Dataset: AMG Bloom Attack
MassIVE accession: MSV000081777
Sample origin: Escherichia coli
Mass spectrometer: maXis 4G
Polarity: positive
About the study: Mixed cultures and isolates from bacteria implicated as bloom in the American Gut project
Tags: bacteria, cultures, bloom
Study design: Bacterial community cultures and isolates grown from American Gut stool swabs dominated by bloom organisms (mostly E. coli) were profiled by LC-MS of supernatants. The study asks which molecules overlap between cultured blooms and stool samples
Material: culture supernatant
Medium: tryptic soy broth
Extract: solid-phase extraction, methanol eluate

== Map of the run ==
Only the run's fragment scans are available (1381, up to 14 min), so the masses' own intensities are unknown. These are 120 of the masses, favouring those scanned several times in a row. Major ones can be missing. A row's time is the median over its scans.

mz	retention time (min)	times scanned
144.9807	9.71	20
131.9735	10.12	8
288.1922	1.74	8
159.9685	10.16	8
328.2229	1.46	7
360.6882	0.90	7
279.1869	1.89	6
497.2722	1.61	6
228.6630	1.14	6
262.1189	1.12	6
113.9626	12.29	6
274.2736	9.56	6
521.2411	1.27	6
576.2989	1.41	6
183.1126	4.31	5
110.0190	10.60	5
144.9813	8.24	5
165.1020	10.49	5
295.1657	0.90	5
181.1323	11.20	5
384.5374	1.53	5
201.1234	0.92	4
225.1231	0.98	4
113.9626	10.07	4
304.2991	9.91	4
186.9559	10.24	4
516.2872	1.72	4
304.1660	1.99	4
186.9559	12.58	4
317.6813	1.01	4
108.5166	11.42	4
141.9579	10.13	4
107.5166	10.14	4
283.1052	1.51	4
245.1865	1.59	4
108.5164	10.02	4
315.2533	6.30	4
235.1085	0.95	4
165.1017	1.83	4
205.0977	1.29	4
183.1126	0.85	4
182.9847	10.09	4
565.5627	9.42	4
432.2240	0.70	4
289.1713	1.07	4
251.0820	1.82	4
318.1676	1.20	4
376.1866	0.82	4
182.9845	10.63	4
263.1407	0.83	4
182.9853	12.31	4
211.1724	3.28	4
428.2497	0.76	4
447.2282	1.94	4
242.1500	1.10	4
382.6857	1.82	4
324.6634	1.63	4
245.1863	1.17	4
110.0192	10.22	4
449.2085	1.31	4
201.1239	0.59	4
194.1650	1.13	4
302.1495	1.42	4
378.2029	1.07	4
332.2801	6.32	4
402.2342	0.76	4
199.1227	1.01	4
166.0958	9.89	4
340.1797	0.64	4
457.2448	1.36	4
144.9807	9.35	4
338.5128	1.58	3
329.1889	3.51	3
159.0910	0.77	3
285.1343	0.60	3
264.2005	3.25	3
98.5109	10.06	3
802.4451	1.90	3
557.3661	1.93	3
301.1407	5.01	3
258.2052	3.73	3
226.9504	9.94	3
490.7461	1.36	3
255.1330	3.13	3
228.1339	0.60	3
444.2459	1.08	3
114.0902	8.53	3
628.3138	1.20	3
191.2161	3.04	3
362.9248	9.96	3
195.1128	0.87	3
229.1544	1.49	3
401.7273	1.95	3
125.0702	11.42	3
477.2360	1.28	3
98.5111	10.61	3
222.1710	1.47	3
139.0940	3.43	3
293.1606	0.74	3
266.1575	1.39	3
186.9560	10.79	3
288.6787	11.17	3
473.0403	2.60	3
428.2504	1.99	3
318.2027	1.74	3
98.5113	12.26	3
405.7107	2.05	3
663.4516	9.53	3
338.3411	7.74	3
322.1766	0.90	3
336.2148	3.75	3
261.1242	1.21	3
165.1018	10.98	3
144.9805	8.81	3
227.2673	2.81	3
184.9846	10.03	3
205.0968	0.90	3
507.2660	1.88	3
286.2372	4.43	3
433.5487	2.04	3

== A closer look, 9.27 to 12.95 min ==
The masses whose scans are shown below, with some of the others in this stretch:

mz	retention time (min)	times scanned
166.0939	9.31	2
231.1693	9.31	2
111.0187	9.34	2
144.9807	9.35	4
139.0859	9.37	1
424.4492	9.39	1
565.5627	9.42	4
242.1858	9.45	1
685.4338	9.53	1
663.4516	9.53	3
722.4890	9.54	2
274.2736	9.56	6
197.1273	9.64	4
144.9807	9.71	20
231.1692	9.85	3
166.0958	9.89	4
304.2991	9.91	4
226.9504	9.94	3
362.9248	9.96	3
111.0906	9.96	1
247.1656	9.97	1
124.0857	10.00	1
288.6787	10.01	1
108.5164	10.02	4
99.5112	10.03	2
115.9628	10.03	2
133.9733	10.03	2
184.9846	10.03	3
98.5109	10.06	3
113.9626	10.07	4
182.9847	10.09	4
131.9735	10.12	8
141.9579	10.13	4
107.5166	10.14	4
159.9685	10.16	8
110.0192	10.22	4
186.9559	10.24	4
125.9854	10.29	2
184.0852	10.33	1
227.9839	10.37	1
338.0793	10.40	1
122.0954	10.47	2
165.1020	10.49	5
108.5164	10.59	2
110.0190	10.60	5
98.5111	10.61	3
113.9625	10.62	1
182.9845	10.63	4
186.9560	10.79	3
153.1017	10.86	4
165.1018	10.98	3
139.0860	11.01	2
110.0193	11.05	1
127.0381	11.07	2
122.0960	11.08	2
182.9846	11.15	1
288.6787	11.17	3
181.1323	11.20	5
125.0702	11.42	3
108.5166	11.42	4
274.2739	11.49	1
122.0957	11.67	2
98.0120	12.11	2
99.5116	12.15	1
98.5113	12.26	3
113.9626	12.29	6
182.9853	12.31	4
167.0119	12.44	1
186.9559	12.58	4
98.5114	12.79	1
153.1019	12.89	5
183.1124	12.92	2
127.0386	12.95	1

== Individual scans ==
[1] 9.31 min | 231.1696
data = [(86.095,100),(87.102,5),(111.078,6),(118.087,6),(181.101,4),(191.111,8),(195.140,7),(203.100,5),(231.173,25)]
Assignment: C11H23N2O3+; most likely C11H22N2O3 as [M+H]+. No structure assigned. A better scan would help confirm this. Estimated probability 0.93.
Fragment ions: m/z 86.095 C5H12N+; m/z 118.087 C5H12NO2+

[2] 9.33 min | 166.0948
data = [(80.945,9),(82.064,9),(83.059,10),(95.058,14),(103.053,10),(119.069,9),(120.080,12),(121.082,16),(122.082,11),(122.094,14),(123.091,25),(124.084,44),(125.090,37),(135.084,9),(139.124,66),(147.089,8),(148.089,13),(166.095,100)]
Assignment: Precursor loses C2H2O to 124.084. Low-mass fragments fit 119.069 C5H11O3+.

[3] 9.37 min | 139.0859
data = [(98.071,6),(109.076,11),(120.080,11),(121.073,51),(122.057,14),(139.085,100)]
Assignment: Ion formula C7H11N2O+; adduct and structure open. A better scan would help confirm this.

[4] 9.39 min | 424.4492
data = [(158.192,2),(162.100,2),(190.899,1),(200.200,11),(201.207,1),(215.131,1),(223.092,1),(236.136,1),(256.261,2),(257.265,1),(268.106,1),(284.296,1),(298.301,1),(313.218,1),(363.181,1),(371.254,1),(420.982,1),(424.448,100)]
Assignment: C28H58NO+; most likely C28H57NO as [M+H]+. No structure assigned. Estimated probability 0.80.
Fragment ions: m/z 200.200 C12H26NO+; m/z 256.261 C16H34NO+; m/z 284.296 C18H38NO+; m/z 424.448 C28H58NO+ precursor
Possible structures for C28H57NO [M+H]+ (probability): N-hexadecyldodecanamide, CCCCCCCCCCCCCCCCNC(=O)CCCCCCCCCCC (0.44); N-decyloctadecanamide, CCCCCCCCCCCCCCCCCC(=O)NCCCCCCCCCC (0.11); N-dodecylhexadecanamide, CCCCCCCCCCCCCCCC(=O)NCCCCCCCCCCCC (0.09); N-decyl-16-methylheptadecanamide, CCCCCCCCCCNC(=O)CCCCCCCCCCCCCCC(C)C (0.05); something else (0.31)

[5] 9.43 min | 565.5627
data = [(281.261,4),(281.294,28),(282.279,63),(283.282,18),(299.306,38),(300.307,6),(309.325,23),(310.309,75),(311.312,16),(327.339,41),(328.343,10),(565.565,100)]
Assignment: [M+H]+ of C36H72N2O2; probably N-[2-(hexadecanoylamino)ethyl]octadecanamide, CCCCCCCCCCCCCCCCCC(=O)NCCNC(=O)CCCCCCCCCCCCCCC or a near isomer. Estimated probability 0.73. Class: Fatty Acyls.
Fragment ions: m/z 281.261 C17H33N2O+; m/z 281.294 C18H37N2+; m/z 282.279 C18H36NO+; m/z 299.306 C18H39N2O+; m/z 309.325 C20H41N2+; m/z 310.309 C20H40NO+; m/z 327.339 C20H43N2O+; m/z 565.565 C36H73N2O2+ precursor

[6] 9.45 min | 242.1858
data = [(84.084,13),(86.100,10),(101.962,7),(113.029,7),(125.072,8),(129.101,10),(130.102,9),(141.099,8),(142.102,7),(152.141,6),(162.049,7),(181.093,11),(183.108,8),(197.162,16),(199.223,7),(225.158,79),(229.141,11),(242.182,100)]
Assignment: Tentative formulas, best first: C12H24N3O2+, score 0.60. If right, neutral C12H23N3O2, [M+H]+. If C12H24N3O2+: fragment formulas: 225.158 C12H21N2O2+, 197.162 C11H21N2O+, 129.101 C6H13N2O+, 125.072 C6H9N2O+. Precursor loses NH3 to 225.158, CH3NO to 197.162.

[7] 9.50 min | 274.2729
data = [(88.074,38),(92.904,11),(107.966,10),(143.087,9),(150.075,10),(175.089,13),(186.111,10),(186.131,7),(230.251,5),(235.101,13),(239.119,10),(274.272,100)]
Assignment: Ion formula C16H36NO2+; adduct and structure open. A better scan would help confirm this.

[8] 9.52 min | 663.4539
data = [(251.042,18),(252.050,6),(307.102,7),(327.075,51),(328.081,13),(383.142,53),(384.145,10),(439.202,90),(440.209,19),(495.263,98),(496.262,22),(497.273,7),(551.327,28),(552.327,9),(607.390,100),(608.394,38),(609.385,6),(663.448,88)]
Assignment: Level 3: C42H63O4P | [M+H]+ | Tris(2,4-di-tert-butylphenyl)phosphate or isomer | CC(C)(C)c1ccc(OP(=O)(Oc2ccc(C(C)(C)C)cc2C(C)(C)C)Oc2ccc(C(C)(C)C)cc2C(C)(C)C)c(C(C)(C)C)c1. Belongs to Organic phosphoric acids and derivatives.
Fragment ions: m/z 327.075 C18H16O4P+; m/z 383.142 C22H24O4P+; m/z 439.202 C26H32O4P+; m/z 495.263 C30H40O4P+; m/z 551.327 C34H48O4P+; m/z 607.390 C38H56O4P+ loss of C4H8; m/z 663.448 C42H64O4P+ precursor

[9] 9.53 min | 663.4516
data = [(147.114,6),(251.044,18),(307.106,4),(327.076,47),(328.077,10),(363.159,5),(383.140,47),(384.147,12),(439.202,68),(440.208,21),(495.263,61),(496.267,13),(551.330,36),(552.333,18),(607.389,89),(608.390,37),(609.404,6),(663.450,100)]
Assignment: Level 2: Tris(2,4-di-tert-butylphenyl)phosphate | C42H63O4P | [M+H]+ | CC(C)(C)c1ccc(OP(=O)(Oc2ccc(C(C)(C)C)cc2C(C)(C)C)Oc2ccc(C(C)(C)C)cc2C(C)(C)C)c(C(C)(C)C)c1. Compound class: Organic acids and derivatives / Organic phosphoric acids and derivatives.
Fragment ions: m/z 327.076 C18H16O4P+; m/z 383.140 C22H24O4P+; m/z 439.202 C26H32O4P+; m/z 495.263 C30H40O4P+; m/z 551.330 C34H48O4P+; m/z 607.389 C38H56O4P+ loss of C4H8; m/z 609.404 C38H58O4P+ loss of C4H6; m/z 663.450 C42H64O4P+ precursor

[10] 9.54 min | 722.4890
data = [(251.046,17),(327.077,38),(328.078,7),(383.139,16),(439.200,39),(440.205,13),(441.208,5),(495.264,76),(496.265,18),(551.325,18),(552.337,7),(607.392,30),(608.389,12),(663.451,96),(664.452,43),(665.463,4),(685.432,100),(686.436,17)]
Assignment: Tentative composition C44H69NO5P+. Estimated probability 0.58.
Fragment ions: m/z 439.200 C26H32O4P+; m/z 495.264 C30H40O4P+; m/z 551.325 C34H48O4P+; m/z 607.392 C38H56O4P+; m/z 608.389 C37H55NO4P+; m/z 663.451 C42H64O4P+ loss of C2H5NO; m/z 665.463 C42H66O4P+ loss of C2H3NO

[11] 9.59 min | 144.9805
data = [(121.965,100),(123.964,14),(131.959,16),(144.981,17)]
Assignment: Reads as inorganic or metal-containing ion. Estimated probability 0.80.

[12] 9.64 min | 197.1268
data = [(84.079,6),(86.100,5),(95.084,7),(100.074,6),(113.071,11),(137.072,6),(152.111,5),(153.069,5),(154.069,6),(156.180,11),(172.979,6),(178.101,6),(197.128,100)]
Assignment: Tentative composition C10H17N2O2+. A better scan would help confirm this.

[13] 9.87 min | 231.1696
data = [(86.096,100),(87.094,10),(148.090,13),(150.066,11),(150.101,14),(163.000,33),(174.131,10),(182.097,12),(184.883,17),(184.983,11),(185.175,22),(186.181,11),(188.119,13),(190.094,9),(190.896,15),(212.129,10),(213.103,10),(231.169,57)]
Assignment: Tentative composition C11H23N2O3+. A better scan would help confirm this.

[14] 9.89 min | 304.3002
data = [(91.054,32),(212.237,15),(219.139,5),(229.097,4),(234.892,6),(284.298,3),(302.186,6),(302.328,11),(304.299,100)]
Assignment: Ion formula C21H38N+; adduct and structure open. Estimated probability 0.98. Class: Benzene and substituted derivatives.
Fragment ions: m/z 91.054 C7H7+; m/z 212.237 C14H30N+ loss of C7H8; m/z 304.299 C21H38N+ precursor

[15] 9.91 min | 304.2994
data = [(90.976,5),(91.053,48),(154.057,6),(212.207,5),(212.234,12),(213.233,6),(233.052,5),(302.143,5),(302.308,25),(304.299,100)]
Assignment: Ion formula C21H38N+; adduct and structure open. A better scan would help confirm this.

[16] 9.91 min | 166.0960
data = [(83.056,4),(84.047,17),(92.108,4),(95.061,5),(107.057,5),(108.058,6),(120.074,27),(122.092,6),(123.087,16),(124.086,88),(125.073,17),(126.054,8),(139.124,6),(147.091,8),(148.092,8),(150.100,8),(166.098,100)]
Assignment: Tentative composition C8H12N3O+. A better scan would help confirm this. Estimated probability 0.67.
Fragment ions: m/z 95.061 C5H7N2+ loss of C3H5NO; m/z 124.086 C6H10N3+ loss of C2H2O; m/z 166.098 C8H12N3O+ precursor
Possible structures for C8H11N3O [M+H]+ (probability): N-(2,5-dimethylpyrimidin-4-yl)acetamide, CC(=O)Nc1nc(C)ncc1C (in silico) (0.05); N-(2,6-dimethylpyrimidin-4-yl)acetamide, CC(=O)Nc1cc(C)nc(C)n1 (in silico) (0.04); N-(4,6-dimethylpyrimidin-2-yl)acetamide, CC(=O)Nc1nc(C)cc(C)n1 (0.04); something else (0.87)

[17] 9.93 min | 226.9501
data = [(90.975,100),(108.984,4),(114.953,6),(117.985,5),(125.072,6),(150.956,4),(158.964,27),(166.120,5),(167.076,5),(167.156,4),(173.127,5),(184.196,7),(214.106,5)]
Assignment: Reads as salt cluster ion. A better scan would help confirm this. Estimated probability 0.95.

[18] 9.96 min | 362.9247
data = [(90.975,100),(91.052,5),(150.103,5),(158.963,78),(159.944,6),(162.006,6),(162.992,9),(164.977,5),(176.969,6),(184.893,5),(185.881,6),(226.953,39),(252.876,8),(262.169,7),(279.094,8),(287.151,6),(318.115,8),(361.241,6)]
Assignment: Reads as salt cluster ion. Estimated probability 0.80.

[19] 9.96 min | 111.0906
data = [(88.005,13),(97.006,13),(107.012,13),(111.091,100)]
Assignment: Tentative composition C6H11N2+. A better scan would help confirm this.

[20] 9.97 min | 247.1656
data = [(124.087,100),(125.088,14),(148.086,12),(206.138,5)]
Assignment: Tentative composition C12H19N6+. Estimated probability 0.74.
Fragment ions: m/z 124.087 C6H10N3+; m/z 148.086 C8H10N3+ loss of C4H9N3; m/z 206.138 C10H16N5+ loss of C2H3N

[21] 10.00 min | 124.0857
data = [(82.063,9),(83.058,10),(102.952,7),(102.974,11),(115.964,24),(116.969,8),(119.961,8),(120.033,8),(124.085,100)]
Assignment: Tentative composition C6H10N3+. A better scan would help confirm this.

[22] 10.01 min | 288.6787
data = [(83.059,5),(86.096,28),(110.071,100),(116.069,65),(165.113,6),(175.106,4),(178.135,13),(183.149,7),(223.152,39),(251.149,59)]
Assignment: Low-mass fragments fit 86.096 C5H12N+. Often a marker: 86.096 (leucine or isoleucine immonium); isomers are possible.

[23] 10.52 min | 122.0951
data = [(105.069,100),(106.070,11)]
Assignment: Ion formula C8H12N+; adduct and structure open. Estimated probability 0.99.
Fragment ions: m/z 105.069 C8H9+ loss of NH3

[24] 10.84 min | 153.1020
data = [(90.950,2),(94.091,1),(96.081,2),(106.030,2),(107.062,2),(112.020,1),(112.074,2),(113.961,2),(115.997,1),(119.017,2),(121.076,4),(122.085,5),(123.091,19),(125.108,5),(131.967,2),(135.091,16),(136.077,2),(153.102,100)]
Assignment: C8H13N2O+; most likely C8H12N2O as [M+H]+. No structure assigned. Estimated probability 0.91.
Fragment ions: m/z 96.081 C6H10N+ loss of C2H3NO; m/z 112.074 C6H10NO+ loss of C2H3N; m/z 121.076 C7H9N2+ loss of CH4O; m/z 123.091 C7H11N2+ loss of CH2O; m/z 125.108 C7H13N2+ loss of CO; m/z 135.091 C8H11N2+ loss of H2O; m/z 153.102 C8H13N2O+ precursor

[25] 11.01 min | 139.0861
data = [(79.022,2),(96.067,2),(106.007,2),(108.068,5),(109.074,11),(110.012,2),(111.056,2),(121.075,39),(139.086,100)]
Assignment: C7H11N2O+; most likely C7H10N2O as [M+H]+. No structure assigned. Estimated probability 0.91.
Fragment ions: m/z 109.074 C6H9N2+ loss of CH2O; m/z 111.056 C5H7N2O+ loss of C2H4; m/z 121.075 C7H9N2+ loss of H2O; m/z 139.086 C7H11N2O+ precursor
Possible structures for C7H10N2O [M+H]+ (probability): 2-(3-methylpyrazin-2-yl)ethanol, Cc1nccnc1CCO (0.15); 2-(6-methylpyrazin-2-yl)ethanol, Cc1cncc(CCO)n1 (0.15); 2-(5-methylpyrazin-2-yl)ethanol, Cc1cnc(CCO)cn1 (0.05); 3-(2-methyl-1H-imidazol-5-yl)prop-2-en-1-ol, Cc1ncc(C=CCO)[nH]1 (0.03); something else (0.62)

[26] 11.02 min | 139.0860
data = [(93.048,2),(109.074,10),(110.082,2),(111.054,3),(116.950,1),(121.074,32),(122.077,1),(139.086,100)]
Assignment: Ion formula C7H11N2O+; adduct and structure open. Estimated probability 1.00.
Fragment ions: m/z 109.074 C6H9N2+ loss of CH2O; m/z 111.054 C5H7N2O+ loss of C2H4; m/z 121.074 C7H9N2+ loss of H2O; m/z 139.086 C7H11N2O+ precursor

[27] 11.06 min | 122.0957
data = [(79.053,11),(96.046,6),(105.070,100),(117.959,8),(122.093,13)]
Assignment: Ion formula C8H12N+; adduct and structure open. Estimated probability 1.00.
Fragment ions: m/z 79.053 C6H7+ loss of C2H5N; m/z 105.070 C8H9+ loss of NH3

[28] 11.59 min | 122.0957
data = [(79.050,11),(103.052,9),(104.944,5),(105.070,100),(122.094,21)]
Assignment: Ion formula C8H12N+; adduct and structure open. Estimated probability 1.00.
Fragment ions: m/z 105.070 C8H9+ loss of NH3

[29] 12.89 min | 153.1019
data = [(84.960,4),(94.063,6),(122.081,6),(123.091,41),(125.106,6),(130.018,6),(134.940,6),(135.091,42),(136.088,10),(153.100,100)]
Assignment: C8H13N2O+; most likely C8H12N2O as [M+H]+. No structure assigned. Estimated probability 0.92.
Fragment ions: m/z 123.091 C7H11N2+ loss of CH2O; m/z 125.106 C7H13N2+ loss of CO; m/z 135.091 C8H11N2+ loss of H2O; m/z 153.100 C8H13N2O+ precursor

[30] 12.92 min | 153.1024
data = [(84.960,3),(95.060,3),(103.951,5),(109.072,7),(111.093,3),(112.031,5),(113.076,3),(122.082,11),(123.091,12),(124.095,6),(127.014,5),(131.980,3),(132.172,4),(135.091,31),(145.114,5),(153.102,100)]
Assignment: C8H13N2O+; most likely C8H12N2O as [M+H]+. No structure assigned. Estimated probability 0.97.
Fragment ions: m/z 95.060 C5H7N2+ loss of C3H6O; m/z 111.093 C6H11N2+ loss of C2H2O; m/z 123.091 C7H11N2+ loss of CH2O; m/z 135.091 C8H11N2+ loss of H2O; m/z 153.102 C8H13N2O+ precursor
Possible structures for C8H12N2O [M+H]+ (probability): CCc1cnc(CCO)cn1 (in silico) (0.06); Cc1cnc(CCO)c(C)n1 (in silico) (0.04); CCc1cncc(CCO)n1 (in silico) (0.03); something else (0.87)

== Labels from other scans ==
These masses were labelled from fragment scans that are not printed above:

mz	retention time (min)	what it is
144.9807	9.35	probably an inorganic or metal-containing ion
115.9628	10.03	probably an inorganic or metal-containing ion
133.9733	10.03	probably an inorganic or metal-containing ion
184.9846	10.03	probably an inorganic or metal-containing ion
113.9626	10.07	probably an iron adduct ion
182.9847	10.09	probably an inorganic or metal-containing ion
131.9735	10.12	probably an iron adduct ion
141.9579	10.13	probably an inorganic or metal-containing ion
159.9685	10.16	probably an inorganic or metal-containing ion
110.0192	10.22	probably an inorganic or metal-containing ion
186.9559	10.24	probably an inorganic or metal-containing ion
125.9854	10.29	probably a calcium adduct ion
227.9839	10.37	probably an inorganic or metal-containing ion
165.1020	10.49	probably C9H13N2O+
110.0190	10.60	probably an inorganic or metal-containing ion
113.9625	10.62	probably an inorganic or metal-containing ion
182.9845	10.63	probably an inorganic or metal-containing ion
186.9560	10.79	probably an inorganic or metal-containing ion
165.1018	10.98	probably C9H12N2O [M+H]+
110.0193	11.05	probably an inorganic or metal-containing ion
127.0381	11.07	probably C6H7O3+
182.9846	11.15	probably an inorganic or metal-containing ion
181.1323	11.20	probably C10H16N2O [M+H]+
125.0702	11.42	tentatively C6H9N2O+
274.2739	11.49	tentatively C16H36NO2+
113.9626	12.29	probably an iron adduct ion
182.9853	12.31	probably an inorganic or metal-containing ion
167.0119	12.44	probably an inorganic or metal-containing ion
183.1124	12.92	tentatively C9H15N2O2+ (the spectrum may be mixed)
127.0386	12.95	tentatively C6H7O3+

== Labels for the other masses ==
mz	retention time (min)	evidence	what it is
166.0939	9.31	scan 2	unlabelled
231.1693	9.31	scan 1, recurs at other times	probably C11H22N2O3 [M+H]+ (perhaps background, or a peak's tail)
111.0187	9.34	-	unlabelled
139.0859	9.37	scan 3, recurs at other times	probably C7H11N2O+ (perhaps background, or a peak's tail)
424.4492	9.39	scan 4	probably C28H57NO [M+H]+
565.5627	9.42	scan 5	likely N-[2-(hexadecanoylamino)ethyl]octadecanamide or an isomer, C36H72N2O2 [M+H]+, usually a lab contaminant
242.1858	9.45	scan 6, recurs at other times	unlabelled (perhaps background, or a peak's tail)
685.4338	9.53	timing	probably [M+Na]+ of the molecule that gives 663.4516 (putatively Tris(2,4-di-tert-butylphenyl)phosphate), usually a lab contaminant
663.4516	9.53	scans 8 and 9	putatively Tris(2,4-di-tert-butylphenyl)phosphate, C42H63O4P [M+H]+, usually a lab contaminant
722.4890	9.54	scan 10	tentatively C44H69NO5P+
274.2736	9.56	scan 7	probably C16H36NO2+
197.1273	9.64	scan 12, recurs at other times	tentatively C10H17N2O2+ (perhaps background, or a peak's tail)
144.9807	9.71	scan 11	probably an inorganic or metal-containing ion
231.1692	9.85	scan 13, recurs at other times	tentatively C11H23N2O3+ (perhaps background, or a peak's tail)
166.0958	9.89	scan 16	tentatively C8H12N3O+
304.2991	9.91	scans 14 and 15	C21H38N+
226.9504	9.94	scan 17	probably a salt cluster ion
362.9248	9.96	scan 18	probably a salt cluster ion
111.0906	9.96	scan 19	tentatively C6H11N2+
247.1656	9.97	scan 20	tentatively C12H19N6+
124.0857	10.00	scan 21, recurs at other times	tentatively C6H10N3+ (perhaps background, or a peak's tail)
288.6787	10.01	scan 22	unlabelled
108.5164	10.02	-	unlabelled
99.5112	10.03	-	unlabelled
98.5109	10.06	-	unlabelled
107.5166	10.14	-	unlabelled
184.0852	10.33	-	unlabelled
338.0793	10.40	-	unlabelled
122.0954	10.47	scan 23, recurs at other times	C8H12N+ (perhaps background, or a peak's tail)
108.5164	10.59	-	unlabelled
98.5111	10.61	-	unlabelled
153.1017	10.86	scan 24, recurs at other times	probably C8H12N2O [M+H]+ (perhaps background, or a peak's tail)
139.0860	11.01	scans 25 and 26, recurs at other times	probably C7H10N2O [M+H]+ (perhaps background, or a peak's tail)
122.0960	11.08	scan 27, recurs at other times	C8H12N+ (perhaps background, or a peak's tail)
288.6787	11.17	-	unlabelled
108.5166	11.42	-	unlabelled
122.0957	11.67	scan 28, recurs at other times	C8H12N+ (perhaps background, or a peak's tail)
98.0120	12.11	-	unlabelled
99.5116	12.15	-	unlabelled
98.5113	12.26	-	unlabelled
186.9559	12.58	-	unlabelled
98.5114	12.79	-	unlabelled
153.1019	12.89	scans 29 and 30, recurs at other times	probably C8H12N2O [M+H]+ (perhaps background, or a peak's tail)

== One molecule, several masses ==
- At 9.53 min, 2 masses probably come from one molecule, putatively Tris(2,4-di-tert-butylphenyl)phosphate (C42H63O4P), usually a lab contaminant: 663.4516 [M+H]+ and 685.4338 [M+Na]+.